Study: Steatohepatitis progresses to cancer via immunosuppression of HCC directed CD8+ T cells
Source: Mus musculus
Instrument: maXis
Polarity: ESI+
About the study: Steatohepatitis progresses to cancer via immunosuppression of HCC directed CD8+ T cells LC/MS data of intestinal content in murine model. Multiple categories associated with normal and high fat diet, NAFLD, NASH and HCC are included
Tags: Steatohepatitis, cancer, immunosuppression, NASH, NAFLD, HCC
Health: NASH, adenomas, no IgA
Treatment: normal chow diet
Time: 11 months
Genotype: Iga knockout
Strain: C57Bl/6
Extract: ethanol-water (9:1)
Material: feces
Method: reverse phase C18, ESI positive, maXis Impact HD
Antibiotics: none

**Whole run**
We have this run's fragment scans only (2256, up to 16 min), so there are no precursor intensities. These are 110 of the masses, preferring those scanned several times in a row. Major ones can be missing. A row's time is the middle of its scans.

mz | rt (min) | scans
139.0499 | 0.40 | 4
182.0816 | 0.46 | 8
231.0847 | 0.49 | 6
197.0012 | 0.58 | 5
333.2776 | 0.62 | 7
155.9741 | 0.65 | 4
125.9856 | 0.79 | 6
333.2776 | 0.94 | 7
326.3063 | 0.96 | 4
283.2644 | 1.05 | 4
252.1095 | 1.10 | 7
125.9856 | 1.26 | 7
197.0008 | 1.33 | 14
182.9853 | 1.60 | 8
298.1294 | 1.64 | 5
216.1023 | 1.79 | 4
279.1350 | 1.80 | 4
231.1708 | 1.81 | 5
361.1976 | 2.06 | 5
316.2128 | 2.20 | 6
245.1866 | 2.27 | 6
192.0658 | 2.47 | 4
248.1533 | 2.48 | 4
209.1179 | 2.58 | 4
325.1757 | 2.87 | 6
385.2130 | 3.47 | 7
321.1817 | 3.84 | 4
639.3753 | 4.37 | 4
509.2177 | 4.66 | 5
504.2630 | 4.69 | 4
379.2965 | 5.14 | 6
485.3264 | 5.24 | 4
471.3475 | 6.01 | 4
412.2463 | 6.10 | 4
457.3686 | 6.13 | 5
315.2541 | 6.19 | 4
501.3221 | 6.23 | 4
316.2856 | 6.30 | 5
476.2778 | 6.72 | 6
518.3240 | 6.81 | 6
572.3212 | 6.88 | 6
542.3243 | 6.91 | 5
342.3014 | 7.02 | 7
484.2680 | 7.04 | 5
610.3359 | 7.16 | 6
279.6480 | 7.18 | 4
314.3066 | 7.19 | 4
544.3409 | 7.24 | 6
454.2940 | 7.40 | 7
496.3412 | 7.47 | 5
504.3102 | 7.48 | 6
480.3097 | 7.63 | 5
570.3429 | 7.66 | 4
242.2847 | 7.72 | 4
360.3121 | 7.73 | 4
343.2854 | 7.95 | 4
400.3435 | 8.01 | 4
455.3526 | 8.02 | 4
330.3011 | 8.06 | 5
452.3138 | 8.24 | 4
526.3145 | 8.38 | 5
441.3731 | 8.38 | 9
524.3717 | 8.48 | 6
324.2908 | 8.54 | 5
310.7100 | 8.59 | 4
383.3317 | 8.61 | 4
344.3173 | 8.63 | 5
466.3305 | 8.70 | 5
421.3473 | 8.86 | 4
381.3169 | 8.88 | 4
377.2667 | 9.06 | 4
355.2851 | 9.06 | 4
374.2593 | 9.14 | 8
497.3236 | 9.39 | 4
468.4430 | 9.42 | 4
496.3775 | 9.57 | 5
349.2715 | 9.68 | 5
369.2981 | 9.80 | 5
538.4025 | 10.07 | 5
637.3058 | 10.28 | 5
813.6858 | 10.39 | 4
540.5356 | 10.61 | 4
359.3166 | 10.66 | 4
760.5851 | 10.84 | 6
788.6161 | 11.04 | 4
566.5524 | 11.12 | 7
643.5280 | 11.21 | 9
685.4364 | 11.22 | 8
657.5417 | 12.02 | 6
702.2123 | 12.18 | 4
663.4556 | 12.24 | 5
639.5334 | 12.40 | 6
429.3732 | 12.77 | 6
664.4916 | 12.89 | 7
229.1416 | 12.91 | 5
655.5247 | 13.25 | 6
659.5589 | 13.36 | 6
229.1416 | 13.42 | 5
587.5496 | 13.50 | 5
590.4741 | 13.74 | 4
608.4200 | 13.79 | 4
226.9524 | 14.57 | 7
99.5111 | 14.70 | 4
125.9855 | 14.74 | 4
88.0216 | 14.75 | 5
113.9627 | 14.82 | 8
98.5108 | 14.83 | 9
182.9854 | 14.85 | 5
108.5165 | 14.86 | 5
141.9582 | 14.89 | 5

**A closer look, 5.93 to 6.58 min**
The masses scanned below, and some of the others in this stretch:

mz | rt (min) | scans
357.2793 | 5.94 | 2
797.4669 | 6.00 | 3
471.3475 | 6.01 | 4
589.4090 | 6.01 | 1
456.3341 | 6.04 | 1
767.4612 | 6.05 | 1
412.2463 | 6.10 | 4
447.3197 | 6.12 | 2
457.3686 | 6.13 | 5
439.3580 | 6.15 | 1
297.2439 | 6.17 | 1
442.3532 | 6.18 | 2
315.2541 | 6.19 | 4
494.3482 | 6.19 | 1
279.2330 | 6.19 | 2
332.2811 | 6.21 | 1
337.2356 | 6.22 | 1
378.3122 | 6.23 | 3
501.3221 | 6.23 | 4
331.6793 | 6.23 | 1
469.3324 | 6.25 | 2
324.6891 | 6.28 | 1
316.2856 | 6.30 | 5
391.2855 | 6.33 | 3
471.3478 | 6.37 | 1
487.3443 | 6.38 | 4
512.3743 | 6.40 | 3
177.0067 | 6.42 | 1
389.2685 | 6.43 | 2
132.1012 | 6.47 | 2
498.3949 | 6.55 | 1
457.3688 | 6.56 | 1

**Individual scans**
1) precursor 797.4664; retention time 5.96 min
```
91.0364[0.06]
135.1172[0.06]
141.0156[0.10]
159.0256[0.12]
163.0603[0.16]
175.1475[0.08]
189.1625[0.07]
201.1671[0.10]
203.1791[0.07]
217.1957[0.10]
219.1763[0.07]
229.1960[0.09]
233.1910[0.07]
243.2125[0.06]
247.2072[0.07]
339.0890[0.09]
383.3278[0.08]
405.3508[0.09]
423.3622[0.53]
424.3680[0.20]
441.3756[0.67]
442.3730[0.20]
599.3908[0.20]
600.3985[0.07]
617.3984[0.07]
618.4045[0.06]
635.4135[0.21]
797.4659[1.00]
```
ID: Tentatively Soyasaponin III, CC1(C)CC(O)C2(C)CCC3(C)C(=CCC4C5(C)CCC(OC6OC(C(=O)O)C(O)C(O)C6OC6OC(CO)C(O)C(O)C6O)C(C)(CO)C5CCC43C)C2C1 or a related isomer (C42H68O14, [M+H]+). (p = 0.65). Likely class: Prenol lipids.
Peak formulas, by exact mass: 135.1172 C10H15+ | 163.0603 C6H11O5+ | 175.1475 C13H19+ | 189.1625 C14H21+ | 203.1791 C15H23+ | 217.1957 C16H25+ | 229.1960 C17H25+ | 233.1910 C16H25O+ | 247.2072 C17H27O+ | 405.3508 C30H45+ | 423.3622 C30H47O+ | 441.3756 C30H49O2+ | 599.3908 C36H55O7+ (loss of C6H14O7) | 600.3985 C36H56O7+• | 635.4135 C36H59O9+ (loss of C6H10O5) | 797.4659 precursor

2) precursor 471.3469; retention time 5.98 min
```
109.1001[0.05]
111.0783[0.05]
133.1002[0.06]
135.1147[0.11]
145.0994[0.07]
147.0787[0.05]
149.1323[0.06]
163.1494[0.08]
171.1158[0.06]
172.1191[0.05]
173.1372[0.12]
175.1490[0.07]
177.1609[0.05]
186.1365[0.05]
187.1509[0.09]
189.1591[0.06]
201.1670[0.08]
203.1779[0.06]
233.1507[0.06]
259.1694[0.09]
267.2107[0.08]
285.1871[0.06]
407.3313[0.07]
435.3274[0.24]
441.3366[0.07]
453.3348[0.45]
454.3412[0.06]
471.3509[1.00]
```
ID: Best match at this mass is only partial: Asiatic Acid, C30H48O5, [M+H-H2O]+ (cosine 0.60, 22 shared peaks). Precursor loses H2O to 453.3348, CH2O to 441.3366, 2 H2O to 435.3274, CH2O2 + H2O to 407.3313. Small ions: 149.1323 C11H17+.

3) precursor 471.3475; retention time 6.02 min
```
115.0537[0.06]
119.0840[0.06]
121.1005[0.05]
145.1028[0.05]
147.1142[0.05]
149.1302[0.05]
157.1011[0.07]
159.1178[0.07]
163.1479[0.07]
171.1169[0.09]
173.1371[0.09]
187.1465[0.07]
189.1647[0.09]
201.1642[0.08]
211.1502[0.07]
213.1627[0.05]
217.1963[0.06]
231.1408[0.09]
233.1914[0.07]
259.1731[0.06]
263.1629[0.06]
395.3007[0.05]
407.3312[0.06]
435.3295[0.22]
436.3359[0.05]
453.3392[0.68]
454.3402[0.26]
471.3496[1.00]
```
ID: The ion is C30H47O4+. (p = 1.00).
Peak formulas, by exact mass: 115.0537 C9H7+ | 121.1005 C9H13+ | 157.1011 C12H13+ | 159.1178 C12H15+ | 163.1479 C12H19+ | 171.1169 C13H15+ | 189.1647 C14H21+ | 201.1642 C15H21+ | 213.1627 C16H21+ | 217.1963 C16H25+ | 233.1914 C16H25O+ | 263.1629 C16H23O3+ | 407.3312 C29H43O+ (loss of CH2O2 + H2O) | 453.3392 C30H45O3+ (loss of H2O) | 471.3496 precursor

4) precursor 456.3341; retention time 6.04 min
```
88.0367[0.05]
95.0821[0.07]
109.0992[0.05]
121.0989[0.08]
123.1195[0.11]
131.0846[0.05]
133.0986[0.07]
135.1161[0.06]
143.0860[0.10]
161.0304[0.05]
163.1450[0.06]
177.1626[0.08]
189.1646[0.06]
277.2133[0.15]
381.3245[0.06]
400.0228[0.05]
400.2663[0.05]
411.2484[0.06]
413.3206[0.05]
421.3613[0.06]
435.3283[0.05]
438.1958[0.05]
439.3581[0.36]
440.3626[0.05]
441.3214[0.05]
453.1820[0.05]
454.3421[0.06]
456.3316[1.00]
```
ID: Best ion formula, uncertain: C25H46NO6+. This scan alone may not settle the call.

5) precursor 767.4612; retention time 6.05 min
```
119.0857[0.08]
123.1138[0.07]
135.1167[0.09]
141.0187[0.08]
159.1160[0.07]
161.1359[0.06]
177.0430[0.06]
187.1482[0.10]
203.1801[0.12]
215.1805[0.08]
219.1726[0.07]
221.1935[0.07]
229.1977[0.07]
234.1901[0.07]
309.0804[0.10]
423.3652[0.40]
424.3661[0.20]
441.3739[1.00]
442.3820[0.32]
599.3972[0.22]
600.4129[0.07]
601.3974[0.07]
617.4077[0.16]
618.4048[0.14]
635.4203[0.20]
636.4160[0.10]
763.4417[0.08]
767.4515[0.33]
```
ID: Tentatively Soyasaponin IV, CC1(C)CC(O)C2(C)CCC3(C)C(=CCC4C5(C)CCC(OC6OC(C(=O)O)C(O)C(O)C6OC6OCC(O)C(O)C6O)C(C)(CO)C5CCC43C)C2C1 or a related isomer (C41H66O13, [M+H]+). (p = 0.55).
Possible structures for C41H66O13 [M+H]+ (probability): Soyasaponin IV, CC1(C)CC(O)C2(C)CCC3(C)C(=CCC4C5(C)CCC(OC6OC(C(=O)O)C(O)C(O)C6OC6OCC(O)C(O)C6O)C(C)(CO)C5CCC43C)C2C1, p=0.16 | something else, p=0.84
Peak formulas, by exact mass: 119.0857 C9H11+ | 135.1167 C10H15+ | 141.0187 C6H5O4+ | 159.1160 C12H15+ | 187.1482 C14H19+ | 203.1801 C15H23+ | 215.1805 C16H23+ | 219.1726 C15H23O+ | 309.0804 C11H17O10+ | 441.3739 C30H49O2+ | 442.3820 C30H50O2+• | 601.3974 C32H57O10+ (loss of C9H10O3) | 767.4515 precursor

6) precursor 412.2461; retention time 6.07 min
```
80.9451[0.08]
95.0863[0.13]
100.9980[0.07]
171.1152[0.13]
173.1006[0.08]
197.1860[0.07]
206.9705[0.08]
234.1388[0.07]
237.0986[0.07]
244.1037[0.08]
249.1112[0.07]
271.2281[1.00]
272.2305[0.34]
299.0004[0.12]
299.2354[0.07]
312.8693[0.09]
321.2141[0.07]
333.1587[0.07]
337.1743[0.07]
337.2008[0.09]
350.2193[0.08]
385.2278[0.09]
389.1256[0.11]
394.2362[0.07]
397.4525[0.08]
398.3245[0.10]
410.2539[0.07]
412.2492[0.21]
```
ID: Level 3: LPE 13:0 | C18H38NO7P | [M+H]+.
Peak formulas, by exact mass: 95.0863 C7H11+ | 271.2281 C16H31O3+ (loss of C2H8NO4P) | 394.2362 C18H37NO6P+ (loss of H2O) | 412.2492 precursor

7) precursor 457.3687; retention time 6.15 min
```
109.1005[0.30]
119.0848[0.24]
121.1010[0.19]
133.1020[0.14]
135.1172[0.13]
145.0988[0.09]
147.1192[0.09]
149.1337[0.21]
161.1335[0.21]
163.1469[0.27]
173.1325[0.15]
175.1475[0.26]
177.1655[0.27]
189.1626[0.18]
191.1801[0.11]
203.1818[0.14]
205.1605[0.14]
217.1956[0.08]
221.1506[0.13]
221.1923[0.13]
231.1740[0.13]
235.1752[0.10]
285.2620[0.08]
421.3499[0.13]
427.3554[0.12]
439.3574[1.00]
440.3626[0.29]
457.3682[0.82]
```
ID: Likely formula C30H48O3 ([M+H]+, ion C30H49O3+). (p = 0.84).
Peak formulas, by exact mass: 109.1005 C8H13+ | 119.0848 C9H11+ | 121.1010 C9H13+ | 133.1020 C10H13+ | 135.1172 C10H15+ | 161.1335 C12H17+ | 163.1469 C12H19+ | 173.1325 C13H17+ | 175.1475 C13H19+ | 189.1626 C14H21+ | 191.1801 C14H23+ | 217.1956 C16H25+ | 231.1740 C16H23O+ | 427.3554 C29H47O2+ (loss of CH2O) | 439.3574 C30H47O2+ (loss of H2O) | 457.3682 precursor

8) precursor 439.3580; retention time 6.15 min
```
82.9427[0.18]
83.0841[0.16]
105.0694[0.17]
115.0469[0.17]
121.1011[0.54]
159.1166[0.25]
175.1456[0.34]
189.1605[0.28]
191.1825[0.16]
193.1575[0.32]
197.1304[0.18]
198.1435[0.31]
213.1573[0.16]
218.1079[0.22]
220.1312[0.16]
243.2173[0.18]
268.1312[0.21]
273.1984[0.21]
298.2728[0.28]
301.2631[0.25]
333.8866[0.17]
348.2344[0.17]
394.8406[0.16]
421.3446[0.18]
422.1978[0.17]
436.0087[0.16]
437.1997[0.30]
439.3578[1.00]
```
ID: The ion is C30H47O2+. Much of the strong signal is not assigned to this ion.

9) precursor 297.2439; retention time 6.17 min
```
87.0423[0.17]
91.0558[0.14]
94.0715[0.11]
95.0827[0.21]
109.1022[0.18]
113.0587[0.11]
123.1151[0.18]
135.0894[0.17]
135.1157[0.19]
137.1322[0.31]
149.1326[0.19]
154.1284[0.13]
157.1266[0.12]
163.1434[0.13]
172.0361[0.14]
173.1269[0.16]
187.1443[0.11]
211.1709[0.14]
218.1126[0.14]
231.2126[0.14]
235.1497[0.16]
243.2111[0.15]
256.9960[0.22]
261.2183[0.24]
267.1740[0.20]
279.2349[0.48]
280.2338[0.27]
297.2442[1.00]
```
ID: Best ion formula, uncertain: C18H33O3+. Much of the strong signal is not assigned to this ion.

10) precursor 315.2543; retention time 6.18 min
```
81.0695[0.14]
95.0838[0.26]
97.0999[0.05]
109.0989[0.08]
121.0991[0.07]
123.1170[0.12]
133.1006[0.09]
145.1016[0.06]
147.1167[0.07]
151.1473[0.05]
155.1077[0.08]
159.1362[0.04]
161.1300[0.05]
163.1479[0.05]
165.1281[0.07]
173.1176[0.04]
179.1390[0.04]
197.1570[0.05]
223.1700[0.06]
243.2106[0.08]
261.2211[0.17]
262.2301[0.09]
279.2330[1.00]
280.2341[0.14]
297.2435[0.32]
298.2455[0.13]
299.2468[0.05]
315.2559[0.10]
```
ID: The ion is C18H35O4+. (p = 1.00).
Peak formulas, by exact mass: 81.0695 C6H9+ | 123.1170 C9H15+ (loss of C9H20O4) | 133.1006 C10H13+ | 145.1016 C11H13+ | 147.1167 C11H15+ | 151.1473 C11H19+ (loss of C7H16O4) | 155.1077 C9H15O2+ (loss of C9H20O2) | 163.1479 C12H19+ | 165.1281 C11H17O+ | 173.1176 C9H17O3+ (loss of C9H18O) | 243.2106 C18H27+ | 261.2211 C18H29O+ (loss of 3 H2O) | 279.2330 C18H31O2+ (loss of 2 H2O) | 297.2435 C18H33O3+ (loss of H2O) | 315.2559 precursor

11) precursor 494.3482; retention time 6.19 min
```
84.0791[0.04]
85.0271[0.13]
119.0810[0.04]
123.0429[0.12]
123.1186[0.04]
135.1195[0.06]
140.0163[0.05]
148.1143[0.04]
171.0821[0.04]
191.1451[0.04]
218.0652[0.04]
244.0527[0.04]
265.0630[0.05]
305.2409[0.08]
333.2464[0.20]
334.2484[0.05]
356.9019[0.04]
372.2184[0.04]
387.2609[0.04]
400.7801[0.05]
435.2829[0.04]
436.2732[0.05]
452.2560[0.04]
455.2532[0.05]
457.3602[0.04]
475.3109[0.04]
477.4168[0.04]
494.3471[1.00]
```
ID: Best ion formula, uncertain: C28H48NO6+.

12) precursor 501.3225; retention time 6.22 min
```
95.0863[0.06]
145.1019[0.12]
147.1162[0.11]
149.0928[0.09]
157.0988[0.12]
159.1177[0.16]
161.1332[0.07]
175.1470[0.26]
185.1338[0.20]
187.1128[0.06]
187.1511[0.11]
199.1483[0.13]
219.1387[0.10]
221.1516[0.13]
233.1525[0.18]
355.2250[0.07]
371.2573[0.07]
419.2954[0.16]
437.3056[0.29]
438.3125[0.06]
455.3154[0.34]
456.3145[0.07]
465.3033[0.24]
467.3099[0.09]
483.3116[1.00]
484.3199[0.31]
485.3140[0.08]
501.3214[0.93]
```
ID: The ion is C30H45O6+. (p = 1.00).
Peak formulas, by exact mass: 95.0863 C7H11+ | 145.1019 C11H13+ | 147.1162 C11H15+ | 159.1177 C12H15+ | 161.1332 C12H17+ | 175.1470 C13H19+ | 187.1128 C13H15O+ | 199.1483 C15H19+ | 219.1387 C14H19O2+ | 233.1525 C15H21O2+ | 355.2250 C23H31O3+ (loss of C7H14O3) | 371.2573 C24H35O3+ (loss of C6H10O3) | 419.2954 C29H39O2+ | 437.3056 C29H41O3+ (loss of CH2O2 + H2O) | 455.3154 C29H43O4+ (loss of CH2O2) | 483.3116 C30H43O5+ (loss of H2O) | 484.3199 C30H44O5+• | 501.3214 precursor

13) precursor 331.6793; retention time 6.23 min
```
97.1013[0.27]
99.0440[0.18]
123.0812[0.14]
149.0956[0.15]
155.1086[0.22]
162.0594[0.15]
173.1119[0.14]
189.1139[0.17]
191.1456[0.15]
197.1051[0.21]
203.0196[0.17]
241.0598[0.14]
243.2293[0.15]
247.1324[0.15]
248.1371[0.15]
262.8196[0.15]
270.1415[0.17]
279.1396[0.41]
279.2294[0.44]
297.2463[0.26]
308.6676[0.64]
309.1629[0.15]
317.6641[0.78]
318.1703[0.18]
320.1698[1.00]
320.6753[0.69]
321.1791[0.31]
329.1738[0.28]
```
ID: Small ions: 123.0812 C8H11O+, 97.1013 C7H13+.

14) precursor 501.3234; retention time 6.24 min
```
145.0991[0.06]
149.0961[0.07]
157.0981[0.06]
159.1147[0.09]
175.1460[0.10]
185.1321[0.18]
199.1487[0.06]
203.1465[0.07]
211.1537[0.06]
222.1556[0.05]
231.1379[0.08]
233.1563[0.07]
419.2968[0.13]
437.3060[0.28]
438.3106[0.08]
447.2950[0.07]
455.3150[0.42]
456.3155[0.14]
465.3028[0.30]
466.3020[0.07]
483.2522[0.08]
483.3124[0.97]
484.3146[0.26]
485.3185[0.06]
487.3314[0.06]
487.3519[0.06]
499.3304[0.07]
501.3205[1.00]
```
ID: The ion is C30H45O6+. (p = 1.00).
Peak formulas, by exact mass: 149.0961 C10H13O+ | 185.1321 C14H17+ | 199.1487 C15H19+ | 231.1379 C15H19O2+ | 419.2968 C29H39O2+ | 437.3060 C29H41O3+ (loss of CH2O2 + H2O) | 455.3150 C29H43O4+ (loss of CH2O2) | 465.3028 C30H41O4+ (loss of 2 H2O) | 483.3124 C30H43O5+ (loss of H2O) | 501.3205 precursor

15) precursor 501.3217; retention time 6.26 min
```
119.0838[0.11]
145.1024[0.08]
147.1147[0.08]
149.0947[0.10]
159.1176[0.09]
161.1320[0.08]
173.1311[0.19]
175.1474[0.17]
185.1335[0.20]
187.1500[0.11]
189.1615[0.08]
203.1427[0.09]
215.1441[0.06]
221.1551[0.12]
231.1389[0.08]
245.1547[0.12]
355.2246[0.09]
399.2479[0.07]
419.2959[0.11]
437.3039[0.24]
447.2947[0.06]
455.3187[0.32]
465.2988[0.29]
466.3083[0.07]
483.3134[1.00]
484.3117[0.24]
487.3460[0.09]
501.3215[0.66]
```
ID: The ion is C30H45O6+. (p = 1.00).
Peak formulas, by exact mass: 159.1176 C12H15+ | 161.1320 C12H17+ | 175.1474 C13H19+ | 185.1335 C14H17+ | 203.1427 C14H19O+ | 215.1441 C15H19O+ | 231.1389 C15H19O2+ | 245.1547 C16H21O2+ | 355.2246 C23H31O3+ (loss of C7H14O3) | 419.2959 C29H39O2+ | 437.3039 C29H41O3+ (loss of CH2O2 + H2O) | 465.2988 C30H41O4+ (loss of 2 H2O) | 483.3134 C30H43O5+ (loss of H2O) | 501.3215 precursor

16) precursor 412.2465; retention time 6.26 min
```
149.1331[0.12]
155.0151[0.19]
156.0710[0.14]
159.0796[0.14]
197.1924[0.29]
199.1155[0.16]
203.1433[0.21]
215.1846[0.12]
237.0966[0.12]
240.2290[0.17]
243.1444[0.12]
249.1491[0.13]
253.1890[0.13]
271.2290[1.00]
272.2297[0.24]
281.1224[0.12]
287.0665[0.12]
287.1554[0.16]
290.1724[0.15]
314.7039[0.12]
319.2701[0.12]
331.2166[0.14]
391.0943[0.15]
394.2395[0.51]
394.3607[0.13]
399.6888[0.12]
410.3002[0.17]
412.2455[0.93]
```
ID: [M+H]+ of LPE 13:0, C18H38NO7P (rule-based lipid annotation).
Peak formulas, by exact mass: 149.1331 C11H17+ | 159.0796 C11H11O+ | 203.1433 C14H19O+ | 249.1491 C15H21O3+ | 412.2455 precursor

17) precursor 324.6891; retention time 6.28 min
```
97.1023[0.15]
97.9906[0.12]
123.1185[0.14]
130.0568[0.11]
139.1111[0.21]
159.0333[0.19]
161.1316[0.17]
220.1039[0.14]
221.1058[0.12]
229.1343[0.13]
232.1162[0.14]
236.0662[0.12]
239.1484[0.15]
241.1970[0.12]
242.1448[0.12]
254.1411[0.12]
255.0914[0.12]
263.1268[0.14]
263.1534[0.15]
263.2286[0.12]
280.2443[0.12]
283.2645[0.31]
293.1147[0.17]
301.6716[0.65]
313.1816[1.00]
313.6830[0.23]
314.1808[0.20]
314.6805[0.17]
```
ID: Small ions: 97.1023 C7H13+.

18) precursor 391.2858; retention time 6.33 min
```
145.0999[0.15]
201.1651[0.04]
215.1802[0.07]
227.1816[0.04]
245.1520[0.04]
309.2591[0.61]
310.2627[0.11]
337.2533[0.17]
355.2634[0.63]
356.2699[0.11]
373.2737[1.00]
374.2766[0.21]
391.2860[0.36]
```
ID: Level 2: 12-Ketolithocholic acid | C24H38O4 | [M+H]+ | C(CC(=O)O)C(C)C1CCC2C3CCC4CC(O)CCC4(C)C3CC(=O)C12C.
Peak formulas, by exact mass: 215.1802 C16H23+ (loss of C8H16O4) | 245.1520 C16H21O2+ (loss of C8H18O2) | 309.2591 C23H33+ | 337.2533 C24H33O+ (loss of 3 H2O) | 355.2634 C24H35O2+ (loss of 2 H2O) | 356.2699 C24H36O2+• | 373.2737 C24H37O3+ (loss of H2O) | 391.2860 precursor

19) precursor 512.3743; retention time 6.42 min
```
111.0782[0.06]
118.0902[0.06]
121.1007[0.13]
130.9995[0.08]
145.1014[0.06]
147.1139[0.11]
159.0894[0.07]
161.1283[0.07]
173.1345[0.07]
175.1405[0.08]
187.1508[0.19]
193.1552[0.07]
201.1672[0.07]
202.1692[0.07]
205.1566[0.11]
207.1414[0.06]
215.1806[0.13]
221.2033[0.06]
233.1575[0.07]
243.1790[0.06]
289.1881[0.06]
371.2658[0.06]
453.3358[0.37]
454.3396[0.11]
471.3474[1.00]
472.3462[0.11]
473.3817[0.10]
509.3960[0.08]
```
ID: Best ion formula, uncertain: C32H50NO4+. (p = 0.84).
Peak formulas, by exact mass: 121.1007 C9H13+ | 145.1014 C11H13+ | 215.1806 C16H23+ | 453.3358 C30H45O3+ (loss of C2H5NO) | 471.3474 C30H47O4+ (loss of C2H3N)

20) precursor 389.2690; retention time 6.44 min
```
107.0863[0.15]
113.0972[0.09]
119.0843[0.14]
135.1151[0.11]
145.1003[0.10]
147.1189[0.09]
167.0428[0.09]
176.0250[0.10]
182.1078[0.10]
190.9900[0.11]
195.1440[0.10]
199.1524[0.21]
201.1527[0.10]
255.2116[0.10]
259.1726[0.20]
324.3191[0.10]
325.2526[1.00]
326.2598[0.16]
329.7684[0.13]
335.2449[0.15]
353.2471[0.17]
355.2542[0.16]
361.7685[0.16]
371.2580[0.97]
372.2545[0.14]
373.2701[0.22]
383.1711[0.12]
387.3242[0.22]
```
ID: The ion is C24H37O4+. (p = 0.99).
Possible structures for C24H36O4 [M+H]+ (probability): 3,12-Diketocholanic acid, CC(CCC(=O)O)C1CCC2C3CCC4CC(=O)CCC4(C)C3CC(=O)C12C, p=0.15 | something else, p=0.85
Peak formulas, by exact mass: 107.0863 C8H11+ | 119.0843 C9H11+ | 145.1003 C11H13+ | 255.2116 C19H27+ (loss of C5H10O4) | 325.2526 C23H33O+ (loss of CH2O2 + H2O) | 326.2598 C23H34O+• | 353.2471 C24H33O2+ (loss of 2 H2O) | 371.2580 C24H35O3+ (loss of H2O)

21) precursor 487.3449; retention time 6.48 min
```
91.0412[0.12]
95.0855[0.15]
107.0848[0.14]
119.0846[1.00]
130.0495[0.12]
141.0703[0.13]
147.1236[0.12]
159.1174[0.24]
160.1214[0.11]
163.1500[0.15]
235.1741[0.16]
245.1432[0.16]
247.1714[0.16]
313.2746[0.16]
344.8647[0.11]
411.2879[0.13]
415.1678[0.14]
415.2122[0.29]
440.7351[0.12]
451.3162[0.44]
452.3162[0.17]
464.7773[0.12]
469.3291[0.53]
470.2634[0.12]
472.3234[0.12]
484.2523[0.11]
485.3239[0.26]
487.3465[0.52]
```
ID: Small ions: 159.1174 C12H15+, 147.1236 C5H15N4O+, 141.0703 C11H9+, 130.0495 C5H8NO3+, 107.0848 C8H11+, 95.0855 C7H11+.

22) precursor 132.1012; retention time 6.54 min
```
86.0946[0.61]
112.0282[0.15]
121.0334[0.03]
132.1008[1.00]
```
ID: Best ion formula, uncertain: C6H14NO2+.

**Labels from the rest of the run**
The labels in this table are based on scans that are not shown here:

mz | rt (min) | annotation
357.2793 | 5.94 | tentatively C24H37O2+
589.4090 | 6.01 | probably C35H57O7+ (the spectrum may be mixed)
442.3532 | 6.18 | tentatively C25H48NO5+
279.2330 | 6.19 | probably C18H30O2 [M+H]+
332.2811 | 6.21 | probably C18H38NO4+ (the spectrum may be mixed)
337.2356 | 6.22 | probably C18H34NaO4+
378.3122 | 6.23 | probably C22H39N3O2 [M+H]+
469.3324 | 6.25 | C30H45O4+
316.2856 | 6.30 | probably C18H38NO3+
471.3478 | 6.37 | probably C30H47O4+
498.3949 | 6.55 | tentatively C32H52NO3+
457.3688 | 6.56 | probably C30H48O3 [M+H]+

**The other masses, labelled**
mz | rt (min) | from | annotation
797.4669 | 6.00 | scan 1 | tentatively Soyasaponin III or an isomer, C42H68O14 [M+H]+
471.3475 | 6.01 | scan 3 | C30H47O4+
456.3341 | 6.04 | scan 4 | tentatively C25H46NO6+
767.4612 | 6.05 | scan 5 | tentatively Soyasaponin IV or an isomer, C41H66O13 [M+H]+
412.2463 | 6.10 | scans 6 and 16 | LPE 13:0, C18H38NO7P [M+H]+
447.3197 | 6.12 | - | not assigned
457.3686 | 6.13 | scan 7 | probably C30H48O3 [M+H]+
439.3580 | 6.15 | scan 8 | probably C30H47O2+ (the spectrum may be mixed)
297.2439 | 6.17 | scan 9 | tentatively C18H33O3+ (the spectrum may be mixed)
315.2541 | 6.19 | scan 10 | C18H35O4+
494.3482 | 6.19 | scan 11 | tentatively C28H48NO6+
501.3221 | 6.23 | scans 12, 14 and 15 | C30H45O6+
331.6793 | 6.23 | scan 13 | not assigned
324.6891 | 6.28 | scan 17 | not assigned
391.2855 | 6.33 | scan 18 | putatively 12-Ketolithocholic acid, C24H38O4 [M+H]+
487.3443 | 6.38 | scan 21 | not assigned
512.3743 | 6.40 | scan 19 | tentatively C32H50NO4+
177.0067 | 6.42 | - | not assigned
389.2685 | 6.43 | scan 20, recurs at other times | C24H37O4+ (perhaps background, or a peak's tail)
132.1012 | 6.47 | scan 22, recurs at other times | tentatively C6H14NO2+ (perhaps background, or a peak's tail)